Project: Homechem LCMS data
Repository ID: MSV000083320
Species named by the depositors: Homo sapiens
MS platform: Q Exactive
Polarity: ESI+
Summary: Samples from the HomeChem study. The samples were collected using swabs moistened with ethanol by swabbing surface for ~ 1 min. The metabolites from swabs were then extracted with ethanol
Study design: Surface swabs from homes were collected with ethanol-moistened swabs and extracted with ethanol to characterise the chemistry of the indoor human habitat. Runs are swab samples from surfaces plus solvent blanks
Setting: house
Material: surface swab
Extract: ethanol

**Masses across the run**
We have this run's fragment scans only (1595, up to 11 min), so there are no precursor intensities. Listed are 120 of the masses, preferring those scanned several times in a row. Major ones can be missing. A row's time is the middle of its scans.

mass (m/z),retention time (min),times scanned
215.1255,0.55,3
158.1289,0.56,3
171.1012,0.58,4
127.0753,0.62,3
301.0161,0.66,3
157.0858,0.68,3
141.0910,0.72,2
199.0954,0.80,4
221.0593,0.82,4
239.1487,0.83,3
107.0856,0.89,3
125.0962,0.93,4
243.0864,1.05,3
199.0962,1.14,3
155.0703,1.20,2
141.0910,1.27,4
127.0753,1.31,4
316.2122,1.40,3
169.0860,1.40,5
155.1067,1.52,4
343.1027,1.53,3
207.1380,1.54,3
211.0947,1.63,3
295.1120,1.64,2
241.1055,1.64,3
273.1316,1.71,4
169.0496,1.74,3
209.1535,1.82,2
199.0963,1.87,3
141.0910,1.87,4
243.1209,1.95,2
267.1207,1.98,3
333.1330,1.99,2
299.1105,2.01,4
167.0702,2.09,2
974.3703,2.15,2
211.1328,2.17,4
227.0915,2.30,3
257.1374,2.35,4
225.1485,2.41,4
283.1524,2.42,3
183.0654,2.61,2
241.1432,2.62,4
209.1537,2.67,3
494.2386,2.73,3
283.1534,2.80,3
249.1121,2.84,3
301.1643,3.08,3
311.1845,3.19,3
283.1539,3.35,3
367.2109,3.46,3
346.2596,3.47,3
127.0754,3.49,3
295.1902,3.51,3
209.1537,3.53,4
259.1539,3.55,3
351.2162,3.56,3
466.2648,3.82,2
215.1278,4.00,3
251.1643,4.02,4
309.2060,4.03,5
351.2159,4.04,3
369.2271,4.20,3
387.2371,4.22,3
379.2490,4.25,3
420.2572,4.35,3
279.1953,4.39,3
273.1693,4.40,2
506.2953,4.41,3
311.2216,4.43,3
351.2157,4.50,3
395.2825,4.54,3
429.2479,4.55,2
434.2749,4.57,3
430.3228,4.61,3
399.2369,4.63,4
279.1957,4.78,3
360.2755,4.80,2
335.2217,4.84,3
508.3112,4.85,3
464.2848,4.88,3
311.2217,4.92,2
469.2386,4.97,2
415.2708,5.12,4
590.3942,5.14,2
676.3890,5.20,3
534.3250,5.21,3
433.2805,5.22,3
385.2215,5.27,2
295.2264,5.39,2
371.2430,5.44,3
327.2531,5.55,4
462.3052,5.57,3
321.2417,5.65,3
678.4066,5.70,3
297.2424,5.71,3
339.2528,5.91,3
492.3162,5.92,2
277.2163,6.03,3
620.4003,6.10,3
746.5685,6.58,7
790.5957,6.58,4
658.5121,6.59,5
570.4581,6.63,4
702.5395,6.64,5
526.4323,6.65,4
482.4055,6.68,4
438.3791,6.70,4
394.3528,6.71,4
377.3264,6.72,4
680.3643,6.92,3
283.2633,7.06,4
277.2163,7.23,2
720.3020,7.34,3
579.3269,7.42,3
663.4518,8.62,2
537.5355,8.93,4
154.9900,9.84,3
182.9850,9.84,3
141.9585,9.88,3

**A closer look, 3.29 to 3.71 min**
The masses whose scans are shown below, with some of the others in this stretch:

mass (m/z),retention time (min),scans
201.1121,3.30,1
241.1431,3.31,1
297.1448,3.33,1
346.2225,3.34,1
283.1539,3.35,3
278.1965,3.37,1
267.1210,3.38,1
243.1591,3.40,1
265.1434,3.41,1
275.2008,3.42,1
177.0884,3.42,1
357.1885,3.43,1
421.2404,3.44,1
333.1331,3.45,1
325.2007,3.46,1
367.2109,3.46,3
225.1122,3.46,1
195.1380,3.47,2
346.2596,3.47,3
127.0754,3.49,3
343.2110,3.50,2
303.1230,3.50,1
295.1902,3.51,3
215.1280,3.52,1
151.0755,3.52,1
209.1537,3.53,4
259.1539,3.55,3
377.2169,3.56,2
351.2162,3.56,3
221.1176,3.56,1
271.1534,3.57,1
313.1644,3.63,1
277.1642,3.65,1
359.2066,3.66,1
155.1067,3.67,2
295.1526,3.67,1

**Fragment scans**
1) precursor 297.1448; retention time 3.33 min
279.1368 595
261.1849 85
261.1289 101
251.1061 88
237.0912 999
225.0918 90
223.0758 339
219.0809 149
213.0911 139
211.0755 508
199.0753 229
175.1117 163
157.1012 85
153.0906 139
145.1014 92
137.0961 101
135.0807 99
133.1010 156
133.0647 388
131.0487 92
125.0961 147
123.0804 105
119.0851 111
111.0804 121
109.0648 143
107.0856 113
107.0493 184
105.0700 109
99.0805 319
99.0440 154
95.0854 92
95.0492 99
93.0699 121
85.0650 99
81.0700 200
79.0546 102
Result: Fragments with one fitting formula: 157.1012 C12H13+, 145.1014 C11H13+, 137.0961 C9H13O+, 133.1010 C10H13+, 119.0851 C9H11+, 111.0804 C7H11O+, 109.0648 C7H9O+, 107.0856 C8H11+, 107.0493 C7H7O+, 105.0700 C8H9+, 99.0805 C6H11O+, 99.0440 C5H7O2+, 95.0854 C7H11+, 95.0492 C6H7O+, 93.0699 C7H9+, 85.0650 C5H9O+, 81.0700 C6H9+, 79.0546 C6H7+. No confident formula. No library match.

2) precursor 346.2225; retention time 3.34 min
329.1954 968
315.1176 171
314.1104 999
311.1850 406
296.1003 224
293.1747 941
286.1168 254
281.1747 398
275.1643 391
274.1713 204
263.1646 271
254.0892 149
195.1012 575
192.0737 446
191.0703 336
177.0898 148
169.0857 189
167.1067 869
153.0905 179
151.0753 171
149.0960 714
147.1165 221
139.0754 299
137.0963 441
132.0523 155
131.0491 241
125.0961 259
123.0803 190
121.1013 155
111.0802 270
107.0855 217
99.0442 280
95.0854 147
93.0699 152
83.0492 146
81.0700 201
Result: Ion C17H32NO6+, likely [M+NH4]+ of C17H28O6; structure open. (p = 0.95).
Peaks:
  81.0700 C6H9+
  83.0492 C5H7O+
  93.0699 C7H9+
  95.0854 C7H11+
  99.0442 C5H7O2+
  107.0855 C8H11+
  111.0802 C7H11O+
  131.0491 C9H7O+
  137.0963 C9H13O+
  139.0754 C8H11O2+
  147.1165 C11H15+
  149.0960 C10H13O+
  151.0753 C9H11O2+
  153.0905 C9H13O2+
  167.1067 C10H15O2+
  169.0857 C9H13O3+
  263.1646 C16H23O3+
  275.1643 C17H23O3+
  281.1747 C16H25O4+
  293.1747 C17H25O4+
  311.1850 C17H27O5+
  329.1954 C17H29O6+

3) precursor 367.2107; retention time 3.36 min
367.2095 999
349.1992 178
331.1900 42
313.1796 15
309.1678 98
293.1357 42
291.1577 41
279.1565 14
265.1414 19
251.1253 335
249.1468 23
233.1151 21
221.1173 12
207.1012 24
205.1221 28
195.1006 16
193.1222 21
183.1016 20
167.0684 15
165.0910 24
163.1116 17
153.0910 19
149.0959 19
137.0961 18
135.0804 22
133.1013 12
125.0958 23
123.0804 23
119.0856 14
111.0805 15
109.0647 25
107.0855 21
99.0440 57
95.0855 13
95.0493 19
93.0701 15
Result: Reads as magnesium adduct ion (MgC16H36O5Cl+). (p = 0.67)

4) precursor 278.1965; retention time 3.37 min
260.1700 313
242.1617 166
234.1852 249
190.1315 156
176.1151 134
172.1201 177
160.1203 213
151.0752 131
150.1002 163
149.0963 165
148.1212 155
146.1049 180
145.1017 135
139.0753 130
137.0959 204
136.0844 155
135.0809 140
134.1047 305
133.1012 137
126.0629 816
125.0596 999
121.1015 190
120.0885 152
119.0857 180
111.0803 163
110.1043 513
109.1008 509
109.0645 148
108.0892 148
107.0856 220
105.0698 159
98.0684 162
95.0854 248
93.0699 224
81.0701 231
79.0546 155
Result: Ion C13H28NO5+, likely [M+NH4]+ of C13H24O5; structure open. This scan alone may not settle the call. (p = 0.81).
Peaks:
  79.0546 C6H7+
  81.0701 C6H9+
  93.0699 C7H9+
  95.0854 C7H11+
  105.0698 C8H9+
  107.0856 C8H11+
  109.0645 C7H9O+
  109.1008 C8H13+
  111.0803 C7H11O+
  119.0857 C9H11+
  125.0596 C7H9O2+
  133.1012 C10H13+
  137.0959 C9H13O+
  139.0753 C8H11O2+
  145.1017 C11H13+
  149.0963 C10H13O+
  151.0752 C9H11O2+

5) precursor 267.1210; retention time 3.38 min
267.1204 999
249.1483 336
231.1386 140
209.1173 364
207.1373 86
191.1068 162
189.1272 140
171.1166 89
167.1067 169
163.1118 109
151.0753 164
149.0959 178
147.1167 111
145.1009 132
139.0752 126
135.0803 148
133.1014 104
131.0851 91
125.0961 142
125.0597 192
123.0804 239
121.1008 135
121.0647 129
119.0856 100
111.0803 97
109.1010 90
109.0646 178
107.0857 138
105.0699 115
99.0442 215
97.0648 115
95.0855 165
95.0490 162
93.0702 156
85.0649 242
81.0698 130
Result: Ion C12H20NaO5+, likely [M+Na]+ of C12H20O5; structure open. (p = 0.86).
Peaks:
  81.0698 C6H9+
  85.0649 C5H9O+
  93.0702 C7H9+
  95.0490 C6H7O+
  95.0855 C7H11+
  97.0648 C6H9O+
  99.0442 C5H7O2+
  105.0699 C8H9+
  107.0857 C8H11+
  109.0646 C7H9O+
  109.1010 C8H13+
  111.0803 C7H11O+
  119.0856 C9H11+
  121.0647 C8H9O+
  125.0597 C7H9O2+
  131.0851 C10H11+
  133.1014 C10H13+
  139.0752 C8H11O2+
  145.1009 C11H13+
  147.1167 C11H15+
  149.0959 C10H13O+
  151.0753 C9H11O2+
  163.1118 C11H15O+
  167.1067 C10H15O2+
  191.1068 C12H15O2+
  209.1173 C12H17O3+
  267.1204 precursor

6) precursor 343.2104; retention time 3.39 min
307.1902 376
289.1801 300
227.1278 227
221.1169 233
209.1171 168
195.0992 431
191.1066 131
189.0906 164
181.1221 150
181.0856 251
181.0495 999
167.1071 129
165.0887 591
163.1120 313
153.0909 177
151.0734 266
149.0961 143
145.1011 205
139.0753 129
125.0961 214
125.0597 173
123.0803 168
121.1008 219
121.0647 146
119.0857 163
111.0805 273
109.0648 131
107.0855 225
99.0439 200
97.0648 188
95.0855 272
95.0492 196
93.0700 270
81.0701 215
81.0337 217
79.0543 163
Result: Ion formula probably C18H31O6+. This scan alone may not settle the call. (p = 0.71).
Peaks:
  79.0543 C6H7+
  81.0337 C5H5O+
  81.0701 C6H9+
  93.0700 C7H9+
  95.0492 C6H7O+
  95.0855 C7H11+
  97.0648 C6H9O+
  99.0439 C5H7O2+
  107.0855 C8H11+
  109.0648 C7H9O+
  111.0805 C7H11O+
  119.0857 C9H11+
  121.0647 C8H9O+
  125.0597 C7H9O2+
  139.0753 C8H11O2+
  145.1011 C11H13+
  149.0961 C10H13O+
  153.0909 C9H13O2+
  163.1120 C11H15O+
  167.1071 C10H15O2+
  181.0495 C9H9O4+
  181.0856 C10H13O3+
  181.1221 C11H17O2+
  209.1171 C12H17O3+
  227.1278 C12H19O4+
  289.1801 C18H25O3+
  307.1902 C18H27O4+

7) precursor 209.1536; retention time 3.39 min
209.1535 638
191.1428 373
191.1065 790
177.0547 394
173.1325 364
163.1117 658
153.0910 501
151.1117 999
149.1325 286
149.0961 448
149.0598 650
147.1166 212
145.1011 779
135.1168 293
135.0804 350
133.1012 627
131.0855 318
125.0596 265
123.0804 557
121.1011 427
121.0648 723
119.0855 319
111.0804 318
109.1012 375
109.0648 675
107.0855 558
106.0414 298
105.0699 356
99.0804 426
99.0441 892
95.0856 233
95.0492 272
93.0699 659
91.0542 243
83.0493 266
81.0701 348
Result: Ion C13H21O2+, likely [M+H]+ of C13H20O2; structure open. (p = 0.82).
Peaks:
  81.0701 C6H9+
  83.0493 C5H7O+
  91.0542 C7H7+
  93.0699 C7H9+
  95.0492 C6H7O+
  95.0856 C7H11+
  99.0441 C5H7O2+
  99.0804 C6H11O+
  105.0699 C8H9+
  106.0414 C7H6O+•
  107.0855 C8H11+
  109.0648 C7H9O+
  109.1012 C8H13+
  111.0804 C7H11O+
  119.0855 C9H11+
  121.0648 C8H9O+
  125.0596 C7H9O2+
  131.0855 C10H11+
  133.1012 C10H13+
  135.1168 C10H15+
  145.1011 C11H13+
  147.1166 C11H15+
  149.0961 C10H13O+
  149.1325 C11H17+
  151.1117 C10H15O+
  153.0910 C9H13O2+
  163.1117 C11H15O+
  173.1325 C13H17+
  191.1428 C13H19O+
  209.1535 precursor

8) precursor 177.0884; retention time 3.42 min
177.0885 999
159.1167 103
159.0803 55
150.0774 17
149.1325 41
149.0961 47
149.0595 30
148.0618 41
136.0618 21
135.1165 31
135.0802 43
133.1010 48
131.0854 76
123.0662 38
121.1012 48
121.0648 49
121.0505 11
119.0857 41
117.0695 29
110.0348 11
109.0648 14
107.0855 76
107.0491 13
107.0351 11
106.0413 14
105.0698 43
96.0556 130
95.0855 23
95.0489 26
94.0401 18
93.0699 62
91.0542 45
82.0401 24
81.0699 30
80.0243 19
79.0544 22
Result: Ion formula probably C9H14NaO2+. Another ion of the same compound would help confirm this.

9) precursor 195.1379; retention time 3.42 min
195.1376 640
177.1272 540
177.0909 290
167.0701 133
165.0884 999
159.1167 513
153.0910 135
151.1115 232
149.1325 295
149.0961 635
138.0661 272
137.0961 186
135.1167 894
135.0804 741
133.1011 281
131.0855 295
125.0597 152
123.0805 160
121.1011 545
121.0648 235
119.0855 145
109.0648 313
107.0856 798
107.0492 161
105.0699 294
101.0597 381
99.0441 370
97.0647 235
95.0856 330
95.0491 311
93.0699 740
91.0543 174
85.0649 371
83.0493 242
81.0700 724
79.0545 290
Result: The ion is C12H19O2+. (p = 1.00).
Chance of each structure for C12H18O2 [M+H]+:
  C=C(C)C1CC=C(C)C(OC(C)=O)C1: 12%
  not listed: 88%
Peaks:
  79.0545 C6H7+
  81.0700 C6H9+
  83.0493 C5H7O+
  85.0649 C5H9O+
  91.0543 C7H7+
  93.0699 C7H9+
  95.0491 C6H7O+
  95.0856 C7H11+
  97.0647 C6H9O+
  99.0441 C5H7O2+
  101.0597 C5H9O2+
  105.0699 C8H9+
  107.0492 C7H7O+
  107.0856 C8H11+
  109.0648 C7H9O+
  119.0855 C9H11+
  121.0648 C8H9O+
  125.0597 C7H9O2+
  131.0855 C10H11+
  133.1011 C10H13+
  135.1167 C10H15+
  137.0961 C9H13O+
  149.0961 C10H13O+
  149.1325 C11H17+
  151.1115 C10H15O+
  153.0910 C9H13O2+
  159.1167 C12H15+
  177.1272 C12H17O+
  195.1376 precursor

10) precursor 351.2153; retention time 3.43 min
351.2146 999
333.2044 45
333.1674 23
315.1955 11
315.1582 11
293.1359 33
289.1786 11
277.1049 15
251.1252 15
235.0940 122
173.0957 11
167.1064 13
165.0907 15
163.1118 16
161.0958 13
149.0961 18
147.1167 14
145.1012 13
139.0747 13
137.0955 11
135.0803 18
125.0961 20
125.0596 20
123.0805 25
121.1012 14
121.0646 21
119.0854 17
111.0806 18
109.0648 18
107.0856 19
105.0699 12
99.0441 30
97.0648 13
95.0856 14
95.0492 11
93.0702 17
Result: Ion formula probably C18H32NaO5+. (p = 0.61).
Peaks:
  93.0702 C7H9+
  95.0492 C6H7O+
  95.0856 C7H11+
  97.0648 C6H9O+
  99.0441 C5H7O2+
  105.0699 C8H9+
  107.0856 C8H11+
  109.0648 C7H9O+
  111.0806 C7H11O+
  119.0854 C9H11+
  121.0646 C8H9O+
  125.0596 C7H9O2+
  137.0955 C9H13O+
  139.0747 C8H11O2+
  145.1012 C11H13+
  147.1167 C11H15+
  149.0961 C10H13O+
  161.0958 C11H13O+
  163.1118 C11H15O+
  165.0907 C10H13O2+
  167.1064 C10H15O2+
  173.0957 C12H13O+
  235.0940 C11H16NaO4+
  251.1252 C12H20NaO4+
  293.1359 C14H22NaO5+
  333.2044 C18H30NaO4+
  351.2146 precursor

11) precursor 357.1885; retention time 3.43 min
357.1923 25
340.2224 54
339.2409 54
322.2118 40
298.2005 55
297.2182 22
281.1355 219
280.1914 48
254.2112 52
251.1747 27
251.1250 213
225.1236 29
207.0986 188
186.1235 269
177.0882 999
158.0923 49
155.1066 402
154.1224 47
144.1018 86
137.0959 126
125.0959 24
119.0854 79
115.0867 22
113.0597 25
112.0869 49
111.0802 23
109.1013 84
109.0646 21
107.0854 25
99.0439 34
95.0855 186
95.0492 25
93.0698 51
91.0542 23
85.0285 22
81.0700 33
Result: Fragments with one fitting formula: 155.1066 C9H15O2+, 144.1018 C7H14NO2+, 137.0959 C9H13O+, 119.0854 C9H11+, 109.1013 C8H13+, 95.0855 C7H11+, 93.0698 C7H9+. Formula candidates: C16H30NaO7+ 0.27. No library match.

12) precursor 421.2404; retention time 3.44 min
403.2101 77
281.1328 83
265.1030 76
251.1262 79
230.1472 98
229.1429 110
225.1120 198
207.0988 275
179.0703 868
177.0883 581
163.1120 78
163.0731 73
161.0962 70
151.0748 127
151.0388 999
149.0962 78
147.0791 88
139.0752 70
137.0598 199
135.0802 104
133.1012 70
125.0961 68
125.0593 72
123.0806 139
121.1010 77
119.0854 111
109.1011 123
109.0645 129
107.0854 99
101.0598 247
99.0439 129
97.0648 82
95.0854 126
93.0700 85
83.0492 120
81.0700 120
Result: Ion formula probably C18H38NaO9+. Another ion of the same compound would help confirm this. (p = 0.71).
Peaks:
  81.0700 C6H9+
  83.0492 C5H7O+
  93.0700 C7H9+
  95.0854 C7H11+
  97.0648 C6H9O+
  99.0439 C5H7O2+
  101.0598 C5H9O2+
  107.0854 C8H11+
  109.0645 C7H9O+
  109.1011 C8H13+
  119.0854 C9H11+
  125.0593 C7H9O2+
  133.1012 C10H13+
  137.0598 C8H9O2+
  139.0752 C8H11O2+
  149.0962 C10H13O+
  151.0388 C8H7O3+
  151.0748 C9H11O2+
  161.0962 C11H13O+
  163.1120 C11H15O+
  179.0703 C10H11O3+
  225.1120 C12H17O4+
  229.1429 C12H21O4+

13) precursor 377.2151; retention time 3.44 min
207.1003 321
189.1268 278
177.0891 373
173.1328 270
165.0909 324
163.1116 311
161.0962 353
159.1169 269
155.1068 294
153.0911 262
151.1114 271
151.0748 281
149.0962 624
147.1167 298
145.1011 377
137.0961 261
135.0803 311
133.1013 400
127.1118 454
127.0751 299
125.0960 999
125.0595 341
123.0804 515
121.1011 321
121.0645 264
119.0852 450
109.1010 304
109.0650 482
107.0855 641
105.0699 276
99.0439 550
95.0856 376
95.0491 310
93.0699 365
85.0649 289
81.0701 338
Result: Fragments with one fitting formula: 173.1328 C13H17+, 163.1116 C11H15O+, 159.1169 C12H15+, 155.1068 C9H15O2+, 151.1114 C10H15O+, 149.0962 C10H13O+, 147.1167 C11H15+, 145.1011 C11H13+, 137.0961 C9H13O+, 133.1013 C10H13+, 127.1118 C8H15O+, 127.0751 C7H11O2+, 125.0595 C7H9O2+, 121.0645 C8H9O+, 119.0852 C9H11+, 109.1010 C8H13+, 109.0650 C7H9O+, 107.0855 C8H11+, 105.0699 C8H9+, 99.0439 C5H7O2+, 95.0856 C7H11+, 95.0491 C6H7O+, 93.0699 C7H9+, 85.0649 C5H9O+, 81.0701 C6H9+. Formula candidates: C22H33O3S+ 0.12. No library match.

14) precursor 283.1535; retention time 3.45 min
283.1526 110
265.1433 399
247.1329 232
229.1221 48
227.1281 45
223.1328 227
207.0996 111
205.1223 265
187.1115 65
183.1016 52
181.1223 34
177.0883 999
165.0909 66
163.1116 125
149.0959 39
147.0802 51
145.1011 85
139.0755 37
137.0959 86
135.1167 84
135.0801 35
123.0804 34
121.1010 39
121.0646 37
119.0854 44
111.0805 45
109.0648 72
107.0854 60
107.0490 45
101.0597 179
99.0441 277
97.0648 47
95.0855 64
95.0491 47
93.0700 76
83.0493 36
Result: Ion C15H23O5+, likely [M+H]+ of C15H22O5; structure open. (p = 0.77).
Peaks:
  93.0700 C7H9+
  95.0491 C6H7O+
  95.0855 C7H11+
  97.0648 C6H9O+
  99.0441 C5H7O2+
  101.0597 C5H9O2+
  107.0490 C7H7O+
  107.0854 C8H11+
  109.0648 C7H9O+
  111.0805 C7H11O+
  119.0854 C9H11+
  135.1167 C10H15+
  137.0959 C9H13O+
  145.1011 C11H13+
  147.0802 C10H11O+
  163.1116 C11H15O+
  165.0909 C10H13O2+
  183.1016 C10H15O3+
  187.1115 C13H15O+
  205.1223 C13H17O2+
  223.1328 C13H19O3+
  227.1281 C12H19O4+
  229.1221 C15H17O2+
  247.1329 C15H19O3+
  265.1433 C15H21O4+
  283.1526 precursor

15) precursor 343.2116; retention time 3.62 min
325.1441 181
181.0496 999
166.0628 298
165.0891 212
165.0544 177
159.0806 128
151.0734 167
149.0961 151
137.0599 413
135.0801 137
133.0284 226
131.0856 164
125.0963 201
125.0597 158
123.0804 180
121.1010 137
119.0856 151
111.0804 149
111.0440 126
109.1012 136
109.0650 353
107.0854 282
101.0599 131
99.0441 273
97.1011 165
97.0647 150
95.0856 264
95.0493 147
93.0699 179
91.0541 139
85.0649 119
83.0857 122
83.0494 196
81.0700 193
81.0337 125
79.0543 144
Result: Ion formula probably C18H31O6+. Another ion of the same compound would help confirm this. (p = 0.82).
Peaks:
  79.0543 C6H7+
  81.0337 C5H5O+
  81.0700 C6H9+
  83.0494 C5H7O+
  83.0857 C6H11+
  85.0649 C5H9O+
  91.0541 C7H7+
  93.0699 C7H9+
  95.0493 C6H7O+
  95.0856 C7H11+
  97.0647 C6H9O+
  97.1011 C7H13+
  99.0441 C5H7O2+
  101.0599 C5H9O2+
  107.0854 C8H11+
  109.0650 C7H9O+
  109.1012 C8H13+
  111.0440 C6H7O2+
  111.0804 C7H11O+
  119.0856 C9H11+
  125.0597 C7H9O2+
  131.0856 C10H11+
  133.0284 C8H5O2+
  137.0599 C8H9O2+
  149.0961 C10H13O+
  159.0806 C11H11O+
  165.0544 C9H9O3+
  166.0628 C9H10O3+•
  181.0496 C9H9O4+

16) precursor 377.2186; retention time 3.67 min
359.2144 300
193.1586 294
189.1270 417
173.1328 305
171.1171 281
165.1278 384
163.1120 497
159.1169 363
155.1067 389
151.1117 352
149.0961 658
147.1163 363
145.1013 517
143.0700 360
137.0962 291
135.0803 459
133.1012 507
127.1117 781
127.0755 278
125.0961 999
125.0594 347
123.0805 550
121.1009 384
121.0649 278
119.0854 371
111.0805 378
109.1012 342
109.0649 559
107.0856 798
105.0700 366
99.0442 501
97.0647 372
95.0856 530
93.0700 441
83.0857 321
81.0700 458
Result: Ion formula probably C18H33O8+. Another ion of the same compound would help confirm this. (p = 0.73).
Peaks:
  81.0700 C6H9+
  83.0857 C6H11+
  93.0700 C7H9+
  95.0856 C7H11+
  97.0647 C6H9O+
  99.0442 C5H7O2+
  105.0700 C8H9+
  107.0856 C8H11+
  109.0649 C7H9O+
  109.1012 C8H13+
  111.0805 C7H11O+
  119.0854 C9H11+
  121.0649 C8H9O+
  125.0594 C7H9O2+
  127.0755 C7H11O2+
  127.1117 C8H15O+
  133.1012 C10H13+
  137.0962 C9H13O+
  143.0700 C7H11O3+
  145.1013 C11H13+
  147.1163 C11H15+
  149.0961 C10H13O+
  151.1117 C10H15O+
  155.1067 C9H15O2+
  159.1169 C12H15+
  163.1120 C11H15O+
  165.1278 C11H17O+
  171.1171 C13H15+
  173.1328 C13H17+
  189.1270 C13H17O+
  193.1586 C13H21O+

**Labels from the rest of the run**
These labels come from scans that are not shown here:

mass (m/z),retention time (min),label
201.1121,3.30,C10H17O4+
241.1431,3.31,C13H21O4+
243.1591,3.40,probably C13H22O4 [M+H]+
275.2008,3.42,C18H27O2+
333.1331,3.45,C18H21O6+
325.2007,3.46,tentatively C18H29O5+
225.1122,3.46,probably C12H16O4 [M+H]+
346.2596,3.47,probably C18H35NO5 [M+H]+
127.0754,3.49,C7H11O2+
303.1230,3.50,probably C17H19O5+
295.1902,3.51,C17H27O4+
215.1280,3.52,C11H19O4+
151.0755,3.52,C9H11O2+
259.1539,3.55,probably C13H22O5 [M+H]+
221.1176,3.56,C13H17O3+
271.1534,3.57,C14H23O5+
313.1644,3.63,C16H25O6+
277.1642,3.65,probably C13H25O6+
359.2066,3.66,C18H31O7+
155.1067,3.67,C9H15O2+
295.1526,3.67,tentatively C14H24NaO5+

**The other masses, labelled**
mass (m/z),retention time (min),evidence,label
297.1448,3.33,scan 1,unknown
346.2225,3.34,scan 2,probably C17H28O6 [M+NH4]+
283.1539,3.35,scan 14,probably C15H22O5 [M+H]+
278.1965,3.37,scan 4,probably C13H24O5 [M+NH4]+
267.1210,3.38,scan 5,probably C12H20O5 [M+Na]+
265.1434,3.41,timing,probably [M+H-H2O]+ of the molecule that gives 283.1539 (C15H22O5)
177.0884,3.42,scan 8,tentatively C9H14NaO2+
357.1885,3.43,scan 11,unknown
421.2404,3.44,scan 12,tentatively C18H38NaO9+
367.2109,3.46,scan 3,probably a magnesium adduct ion
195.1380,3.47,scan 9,C12H19O2+
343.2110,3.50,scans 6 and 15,tentatively C18H31O6+
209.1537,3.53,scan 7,probably C13H20O2 [M+H]+
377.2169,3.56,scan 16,tentatively C18H33O8+
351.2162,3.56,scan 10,tentatively C18H32NaO5+

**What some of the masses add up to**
- At 3.35 min, 2 masses probably come from one molecule, C15H22O5: 283.1539 [M+H]+ and 265.1434 [M+H-H2O]+.